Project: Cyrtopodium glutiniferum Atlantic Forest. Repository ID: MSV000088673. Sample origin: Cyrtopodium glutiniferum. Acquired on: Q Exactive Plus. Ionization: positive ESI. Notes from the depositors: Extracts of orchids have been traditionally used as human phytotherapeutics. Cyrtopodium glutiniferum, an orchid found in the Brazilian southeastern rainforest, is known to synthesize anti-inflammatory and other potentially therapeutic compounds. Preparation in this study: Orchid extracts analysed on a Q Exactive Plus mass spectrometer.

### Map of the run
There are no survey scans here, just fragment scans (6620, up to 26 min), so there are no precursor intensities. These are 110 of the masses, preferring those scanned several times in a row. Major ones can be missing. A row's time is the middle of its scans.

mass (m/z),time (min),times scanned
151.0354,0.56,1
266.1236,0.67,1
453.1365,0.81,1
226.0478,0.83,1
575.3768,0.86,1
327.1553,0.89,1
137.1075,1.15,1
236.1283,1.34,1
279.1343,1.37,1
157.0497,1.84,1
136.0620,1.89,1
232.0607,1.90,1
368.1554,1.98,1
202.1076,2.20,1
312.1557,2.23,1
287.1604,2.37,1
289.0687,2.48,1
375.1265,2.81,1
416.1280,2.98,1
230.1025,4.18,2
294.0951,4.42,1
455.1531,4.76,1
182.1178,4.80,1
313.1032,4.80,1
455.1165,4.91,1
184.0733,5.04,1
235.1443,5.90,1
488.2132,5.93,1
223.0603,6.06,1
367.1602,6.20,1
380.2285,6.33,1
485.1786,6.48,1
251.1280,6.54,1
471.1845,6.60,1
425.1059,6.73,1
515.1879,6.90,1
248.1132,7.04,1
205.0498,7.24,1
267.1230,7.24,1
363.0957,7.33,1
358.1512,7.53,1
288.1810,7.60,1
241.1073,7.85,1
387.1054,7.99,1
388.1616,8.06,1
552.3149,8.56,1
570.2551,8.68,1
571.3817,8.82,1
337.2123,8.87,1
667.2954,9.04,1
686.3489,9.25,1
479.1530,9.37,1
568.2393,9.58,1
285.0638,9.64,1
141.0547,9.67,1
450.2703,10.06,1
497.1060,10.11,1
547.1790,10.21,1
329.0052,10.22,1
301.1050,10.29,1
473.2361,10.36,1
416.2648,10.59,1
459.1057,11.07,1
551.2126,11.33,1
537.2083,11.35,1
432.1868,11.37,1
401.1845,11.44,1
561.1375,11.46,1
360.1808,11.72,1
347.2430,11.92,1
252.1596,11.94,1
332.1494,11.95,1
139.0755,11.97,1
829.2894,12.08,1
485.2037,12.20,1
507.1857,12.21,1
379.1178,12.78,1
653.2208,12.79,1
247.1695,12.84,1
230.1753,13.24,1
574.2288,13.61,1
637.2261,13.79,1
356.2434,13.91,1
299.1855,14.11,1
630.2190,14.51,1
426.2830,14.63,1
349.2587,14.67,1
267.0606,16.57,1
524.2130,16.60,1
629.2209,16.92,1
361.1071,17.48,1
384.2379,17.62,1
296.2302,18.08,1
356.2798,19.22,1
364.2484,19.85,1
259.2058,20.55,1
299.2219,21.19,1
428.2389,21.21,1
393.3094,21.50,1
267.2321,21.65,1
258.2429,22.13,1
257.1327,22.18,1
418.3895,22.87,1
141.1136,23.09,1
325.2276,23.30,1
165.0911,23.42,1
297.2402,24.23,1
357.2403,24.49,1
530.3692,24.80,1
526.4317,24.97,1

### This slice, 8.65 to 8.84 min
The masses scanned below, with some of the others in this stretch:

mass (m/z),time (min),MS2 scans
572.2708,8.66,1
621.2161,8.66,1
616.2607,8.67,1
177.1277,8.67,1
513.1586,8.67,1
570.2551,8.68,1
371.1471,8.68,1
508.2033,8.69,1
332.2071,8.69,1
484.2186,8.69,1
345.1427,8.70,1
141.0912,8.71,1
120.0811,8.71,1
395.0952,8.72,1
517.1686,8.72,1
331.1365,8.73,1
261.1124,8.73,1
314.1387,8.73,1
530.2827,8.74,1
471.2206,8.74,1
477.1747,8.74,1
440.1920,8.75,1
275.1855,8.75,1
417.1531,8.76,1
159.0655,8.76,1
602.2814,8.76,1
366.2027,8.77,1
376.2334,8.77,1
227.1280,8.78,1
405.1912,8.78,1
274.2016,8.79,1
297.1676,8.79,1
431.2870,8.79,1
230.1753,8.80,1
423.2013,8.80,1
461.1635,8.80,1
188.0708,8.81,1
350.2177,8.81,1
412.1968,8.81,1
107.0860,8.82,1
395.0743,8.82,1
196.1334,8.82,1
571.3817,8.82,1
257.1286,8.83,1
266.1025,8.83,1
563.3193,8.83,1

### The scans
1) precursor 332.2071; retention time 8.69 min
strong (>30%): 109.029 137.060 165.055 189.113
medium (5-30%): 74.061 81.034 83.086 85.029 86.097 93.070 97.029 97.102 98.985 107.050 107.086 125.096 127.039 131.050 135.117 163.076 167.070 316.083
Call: The ion is C16H30NO6+. A better scan would help confirm this. Confidence 0.91.

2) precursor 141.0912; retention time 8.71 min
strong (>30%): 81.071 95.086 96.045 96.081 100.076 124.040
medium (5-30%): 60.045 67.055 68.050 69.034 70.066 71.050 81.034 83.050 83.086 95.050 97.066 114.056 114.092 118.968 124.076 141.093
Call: Mass differences fit CH2O2 to 95.086, C2H6O to 95.050, C2H4O2 to 81.071. Low-mass fragments fit 100.076 C5H10NO+, 96.081 C6H10N+, 96.045 C5H6NO+, 95.086 C7H11+, 81.071 C6H9+. No formula scored well. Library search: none.

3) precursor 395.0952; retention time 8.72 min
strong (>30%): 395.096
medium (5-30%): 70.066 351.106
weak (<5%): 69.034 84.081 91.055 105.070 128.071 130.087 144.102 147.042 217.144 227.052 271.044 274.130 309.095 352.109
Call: Mass differences fit CO2 to 351.106, C3H2O3 to 309.095. Low-mass fragments fit 144.102 C7H14NO2+, 130.087 C6H12NO2+, 105.070 C8H9+, 91.055 C7H7+, 84.081 C5H10N+. No formula scored well. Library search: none.

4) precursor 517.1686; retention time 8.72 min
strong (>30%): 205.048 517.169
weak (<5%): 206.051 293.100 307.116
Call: Assigned product ions: 307.116 C14H20NaO6+, 205.048 C9H10NaO4+. C24H30NaO11+; most likely C24H30O11 as [M+Na]+. No structure assigned. Confidence 0.78.

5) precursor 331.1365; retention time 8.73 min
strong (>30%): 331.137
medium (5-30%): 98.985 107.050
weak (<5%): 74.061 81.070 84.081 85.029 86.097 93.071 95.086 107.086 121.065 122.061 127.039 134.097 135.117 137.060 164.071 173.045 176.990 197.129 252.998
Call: Low-mass fragments fit 135.117 C10H15+, 134.097 C9H12N+, 107.050 C7H7O+, 93.071 C7H9+, 86.097 C5H12N+. No formula scored well. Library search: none.

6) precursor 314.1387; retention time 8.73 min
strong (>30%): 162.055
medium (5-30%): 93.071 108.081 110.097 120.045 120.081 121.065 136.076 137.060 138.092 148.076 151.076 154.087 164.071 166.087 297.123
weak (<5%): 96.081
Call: Peaks explained: 162.055 C9H8NO2+, 136.076 C8H10NO+. C18H20NO4+; most likely C18H19NO4 as [M+H]+. No structure assigned. Confidence 0.85.

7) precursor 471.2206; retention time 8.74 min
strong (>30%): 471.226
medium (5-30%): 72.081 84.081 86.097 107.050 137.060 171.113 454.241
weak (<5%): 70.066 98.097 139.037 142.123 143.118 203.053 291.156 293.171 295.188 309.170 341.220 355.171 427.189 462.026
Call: Mass differences fit C6H10O5 to 309.170, C6H8O6 to 295.188. Low-mass fragments fit 171.113 C8H15N2O2+, 107.050 C7H7O+, 86.097 C5H12N+, 84.081 C5H10N+, 72.081 C4H10N+. No formula scored well. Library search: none.

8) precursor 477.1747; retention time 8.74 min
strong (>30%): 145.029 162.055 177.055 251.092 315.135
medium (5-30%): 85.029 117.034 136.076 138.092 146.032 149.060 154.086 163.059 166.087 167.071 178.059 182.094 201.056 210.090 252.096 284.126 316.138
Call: Low-mass fragments fit 154.086 C8H12NO2+, 138.092 C8H12NO+, 136.076 C8H10NO+, 85.029 C4H5O2+. Formula candidates: C23H26N4NaO6+, score 0.10. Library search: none.

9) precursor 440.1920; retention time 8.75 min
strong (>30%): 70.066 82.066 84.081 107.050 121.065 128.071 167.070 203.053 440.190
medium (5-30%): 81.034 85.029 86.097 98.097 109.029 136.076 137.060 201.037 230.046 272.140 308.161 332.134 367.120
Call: Low-mass fragments fit 128.071 C6H10NO2+, 121.065 C8H9O+, 84.081 C5H10N+, 82.066 C5H8N+, 70.066 C4H8N+. No formula scored well. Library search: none.

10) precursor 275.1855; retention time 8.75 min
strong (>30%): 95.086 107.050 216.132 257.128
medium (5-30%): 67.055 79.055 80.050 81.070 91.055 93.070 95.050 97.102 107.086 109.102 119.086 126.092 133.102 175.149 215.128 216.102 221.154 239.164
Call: Mass differences fit 2 H2O to 239.164, 3 H2O to 221.154. Assigned ions: 107.050 C7H7O+, 95.086 C7H11+, 67.055 C5H7+. C14H27O5+; most likely C14H26O5 as [M+H]+. No structure assigned. Confidence 0.78.

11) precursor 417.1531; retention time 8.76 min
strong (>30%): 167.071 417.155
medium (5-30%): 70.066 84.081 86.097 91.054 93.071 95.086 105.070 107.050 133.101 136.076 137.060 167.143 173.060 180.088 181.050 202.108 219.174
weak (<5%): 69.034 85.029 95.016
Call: Low-mass fragments fit 136.076 C8H10NO+, 107.050 C7H7O+, 95.086 C7H11+, 86.097 C5H12N+, 84.081 C5H10N+. No formula scored well. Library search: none.

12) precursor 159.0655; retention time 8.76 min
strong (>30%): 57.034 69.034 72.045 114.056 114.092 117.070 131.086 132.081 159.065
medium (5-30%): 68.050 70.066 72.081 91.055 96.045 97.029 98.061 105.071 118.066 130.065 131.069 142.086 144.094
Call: Low-mass fragments fit 114.056 C5H8NO2+, 98.061 C5H8NO+, 97.029 C5H5O2+, 91.055 C7H7+, 69.034 C4H5O+. No formula scored well. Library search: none.

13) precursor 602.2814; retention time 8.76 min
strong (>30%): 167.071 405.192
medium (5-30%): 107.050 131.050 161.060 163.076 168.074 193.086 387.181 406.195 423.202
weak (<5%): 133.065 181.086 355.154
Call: Fragment formulas: 423.202 C22H31O8+, 405.192 C22H29O7+, 193.086 C11H13O3+, 167.071 C9H11O3+. [M+NH4]+ of C28H40O13; a weak lead is COc1cc(CC(CO)C(COC2OC(CO)C(O)C(O)C2O)Cc2cc(OC)c(O)c(OC)c2)cc(OC)c1O or something close to it. Confidence 0.51. Class: Lignan glycosides.
Ranked candidates for C28H40O13 [M+NH4]+:
  0.23 COc1cc(CC(CO)C(COC2OC(CO)C(O)C(O)C2O)Cc2cc(OC)c(O)c(OC)c2)cc(OC)c1O
  0.04 COCC(Cc1cc(OC)c(O)c(OC)c1)C(COC1OC(CO)C(O)C(O)C1O)Cc1cc(O)c(O)c(OC)c1
  0.03 COc1cc(CC(CO)C(CO)Cc2cc(OC)c(OC3OC(CO)C(O)C(O)C3O)c(OC)c2)cc(OC)c1O
  0.70 not listed

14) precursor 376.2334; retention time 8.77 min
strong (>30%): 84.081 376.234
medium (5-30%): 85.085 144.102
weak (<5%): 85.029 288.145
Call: Assigned ions: 144.102 C7H14NO2+, 84.081 C5H10N+. Tentative composition C18H34NO7+. Confidence 0.56.

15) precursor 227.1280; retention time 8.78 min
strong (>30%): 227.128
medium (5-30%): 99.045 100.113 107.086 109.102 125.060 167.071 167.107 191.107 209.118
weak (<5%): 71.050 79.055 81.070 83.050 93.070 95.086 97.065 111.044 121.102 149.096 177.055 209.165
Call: Mass differences fit H2O to 209.118, 2 H2O to 191.107, C2H4O2 to 167.107, C6H10O4 to 81.070. Assigned ions: 209.118 C12H17O3+, 167.107 C10H15O2+. C12H19O4+; most likely C12H18O4 as [M+H]+. No structure assigned. Confidence 0.95.

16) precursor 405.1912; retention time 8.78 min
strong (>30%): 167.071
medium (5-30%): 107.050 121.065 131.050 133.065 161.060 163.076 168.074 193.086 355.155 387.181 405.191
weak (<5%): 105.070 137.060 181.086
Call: Fragments: 387.181 C22H27O6+, 355.155 C21H23O5+, 193.086 C11H13O3+, 167.071 C9H11O3+, 163.076 C10H11O2+, 161.060 C10H9O2+. The ion is C22H29O7+. Confidence 1.00.

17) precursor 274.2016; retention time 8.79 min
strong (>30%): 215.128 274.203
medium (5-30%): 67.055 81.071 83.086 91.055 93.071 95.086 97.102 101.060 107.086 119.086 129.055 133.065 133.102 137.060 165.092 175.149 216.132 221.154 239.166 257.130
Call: Mass differences fit H2O + NH3 to 239.166, C3H9N to 215.128. Peaks explained: 215.128 C11H19O4+, 95.086 C7H11+. C14H28NO4+; most likely C14H24O4 as [M+NH4]+. No structure assigned. Confidence 0.85.

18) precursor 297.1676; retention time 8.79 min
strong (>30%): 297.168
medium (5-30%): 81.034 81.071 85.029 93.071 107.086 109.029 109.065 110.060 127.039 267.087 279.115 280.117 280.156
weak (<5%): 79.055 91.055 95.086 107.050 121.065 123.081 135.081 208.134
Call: Elutes with scan 10, and the two masses fit one molecule, C14H26O5, as [M+H]+ there and [M+Na]+ here. That would make the ion C14H26NaO5+.

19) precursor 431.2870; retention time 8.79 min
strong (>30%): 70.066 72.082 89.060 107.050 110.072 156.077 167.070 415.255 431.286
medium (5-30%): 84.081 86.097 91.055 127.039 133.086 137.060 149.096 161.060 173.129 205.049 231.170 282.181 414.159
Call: C20H39N4O6+; most likely C20H38N4O6 as [M+H]+. No structure assigned. A better scan would help confirm this. Confidence 0.87.

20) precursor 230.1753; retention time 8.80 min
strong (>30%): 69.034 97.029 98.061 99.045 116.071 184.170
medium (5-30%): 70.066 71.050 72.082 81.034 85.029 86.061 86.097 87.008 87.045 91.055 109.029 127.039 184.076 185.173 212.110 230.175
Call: Assigned product ions: 184.170 C11H22NO+, 97.029 C5H5O2+. C12H24NO3+; most likely C12H23NO3 as [M+H]+. No structure assigned. Confidence 0.94. Class: Carboxylic acids and derivatives.

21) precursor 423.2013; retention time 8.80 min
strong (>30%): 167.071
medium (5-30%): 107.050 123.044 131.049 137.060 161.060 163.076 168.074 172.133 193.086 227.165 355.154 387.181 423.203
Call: Fragments: 227.165 C13H23O3+, 193.086 C11H13O3+, 167.071 C9H11O3+, 163.076 C10H11O2+, 131.049 C9H7O+, 107.050 C7H7O+. C22H31O8+; most likely C22H30O8 as [M+H]+. No structure assigned. Confidence 0.87.
Ranked candidates for C22H30O8 [M+H]+:
  0.31 5,5'-Dimethoxysecoisolariciresinol, COc1cc(CC(CO)C(CO)Cc2cc(OC)c(O)c(OC)c2)cc(OC)c1O
  0.69 not listed

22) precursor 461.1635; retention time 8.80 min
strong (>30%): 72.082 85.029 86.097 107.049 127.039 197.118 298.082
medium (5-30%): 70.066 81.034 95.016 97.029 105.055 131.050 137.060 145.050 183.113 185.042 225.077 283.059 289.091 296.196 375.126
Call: Low-mass fragments fit 127.039 C6H7O3+, 107.049 C7H7O+, 86.097 C5H12N+, 85.029 C4H5O2+, 81.034 C5H5O+. No formula scored well. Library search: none.

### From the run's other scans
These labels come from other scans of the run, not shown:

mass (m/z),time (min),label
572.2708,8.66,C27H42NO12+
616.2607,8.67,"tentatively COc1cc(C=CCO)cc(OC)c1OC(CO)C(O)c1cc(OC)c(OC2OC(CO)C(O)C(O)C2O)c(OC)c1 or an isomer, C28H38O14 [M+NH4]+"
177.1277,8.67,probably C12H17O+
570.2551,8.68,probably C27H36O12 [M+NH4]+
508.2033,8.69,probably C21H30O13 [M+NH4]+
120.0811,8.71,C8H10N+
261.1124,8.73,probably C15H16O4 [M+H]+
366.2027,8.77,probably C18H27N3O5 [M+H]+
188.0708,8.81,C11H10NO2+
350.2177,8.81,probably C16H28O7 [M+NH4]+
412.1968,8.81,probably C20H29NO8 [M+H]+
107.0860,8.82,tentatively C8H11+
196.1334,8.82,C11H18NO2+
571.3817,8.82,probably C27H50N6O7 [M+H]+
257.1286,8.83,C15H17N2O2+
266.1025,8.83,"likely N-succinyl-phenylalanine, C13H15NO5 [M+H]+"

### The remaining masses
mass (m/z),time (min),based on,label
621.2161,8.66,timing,probably [M+Na]+ of the molecule that gives 616.2607 (C28H38O14)
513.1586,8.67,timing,probably [M+Na]+ of the molecule that gives 508.2033 (C21H30O13)
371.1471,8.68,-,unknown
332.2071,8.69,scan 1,probably C16H30NO6+
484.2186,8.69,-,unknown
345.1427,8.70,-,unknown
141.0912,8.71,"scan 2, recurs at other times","unknown (perhaps background, or a peak's tail)"
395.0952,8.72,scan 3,unknown
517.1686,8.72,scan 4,probably C24H30O11 [M+Na]+
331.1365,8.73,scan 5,unknown
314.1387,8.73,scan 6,probably C18H19NO4 [M+H]+
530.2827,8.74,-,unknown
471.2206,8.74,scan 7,unknown
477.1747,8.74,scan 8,unknown
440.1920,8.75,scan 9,unknown
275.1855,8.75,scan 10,probably C14H26O5 [M+H]+
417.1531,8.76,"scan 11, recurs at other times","unknown (perhaps background, or a peak's tail)"
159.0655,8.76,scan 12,unknown
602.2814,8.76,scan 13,"tentatively COc1cc(CC(CO)C(COC2OC(CO)C(O)C(O)C2O)Cc2cc(OC)c(O)c(OC)c2)cc(OC)c1O or an isomer, C28H40O13 [M+NH4]+"
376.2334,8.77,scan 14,tentatively C18H34NO7+
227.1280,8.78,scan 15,probably C12H18O4 [M+H]+
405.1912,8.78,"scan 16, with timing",probably [M+H-H2O]+ of the molecule that gives 423.2013 (C22H30O8)
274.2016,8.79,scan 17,probably C14H24O4 [M+NH4]+
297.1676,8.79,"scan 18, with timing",probably [M+Na]+ of the molecule that gives 275.1855 (C14H26O5)
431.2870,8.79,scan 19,probably C20H38N4O6 [M+H]+
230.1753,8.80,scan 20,probably C12H23NO3 [M+H]+
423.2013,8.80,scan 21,probably C22H30O8 [M+H]+
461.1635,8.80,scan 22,unknown
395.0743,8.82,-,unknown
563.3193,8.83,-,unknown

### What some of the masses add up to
- At 8.67 min, 2 masses probably come from one molecule, tentatively COc1cc(C=CCO)cc(OC)c1OC(CO)C(O)c1cc(OC)c(OC2OC(CO)C(O)C(O)C2O)c(OC)c1 or an isomer (C28H38O14): 616.2607 [M+NH4]+ and 621.2161 [M+Na]+.
- At 8.69 min, 2 masses probably come from one molecule, C21H30O13: 508.2033 [M+NH4]+ and 513.1586 [M+Na]+.
- At 8.75 min, 2 masses probably come from one molecule, C14H26O5: 275.1855 [M+H]+ and 297.1676 [M+Na]+.
- At 8.80 min, 2 masses probably come from one molecule, C22H30O8: 423.2013 [M+H]+ and 405.1912 [M+H-H2O]+.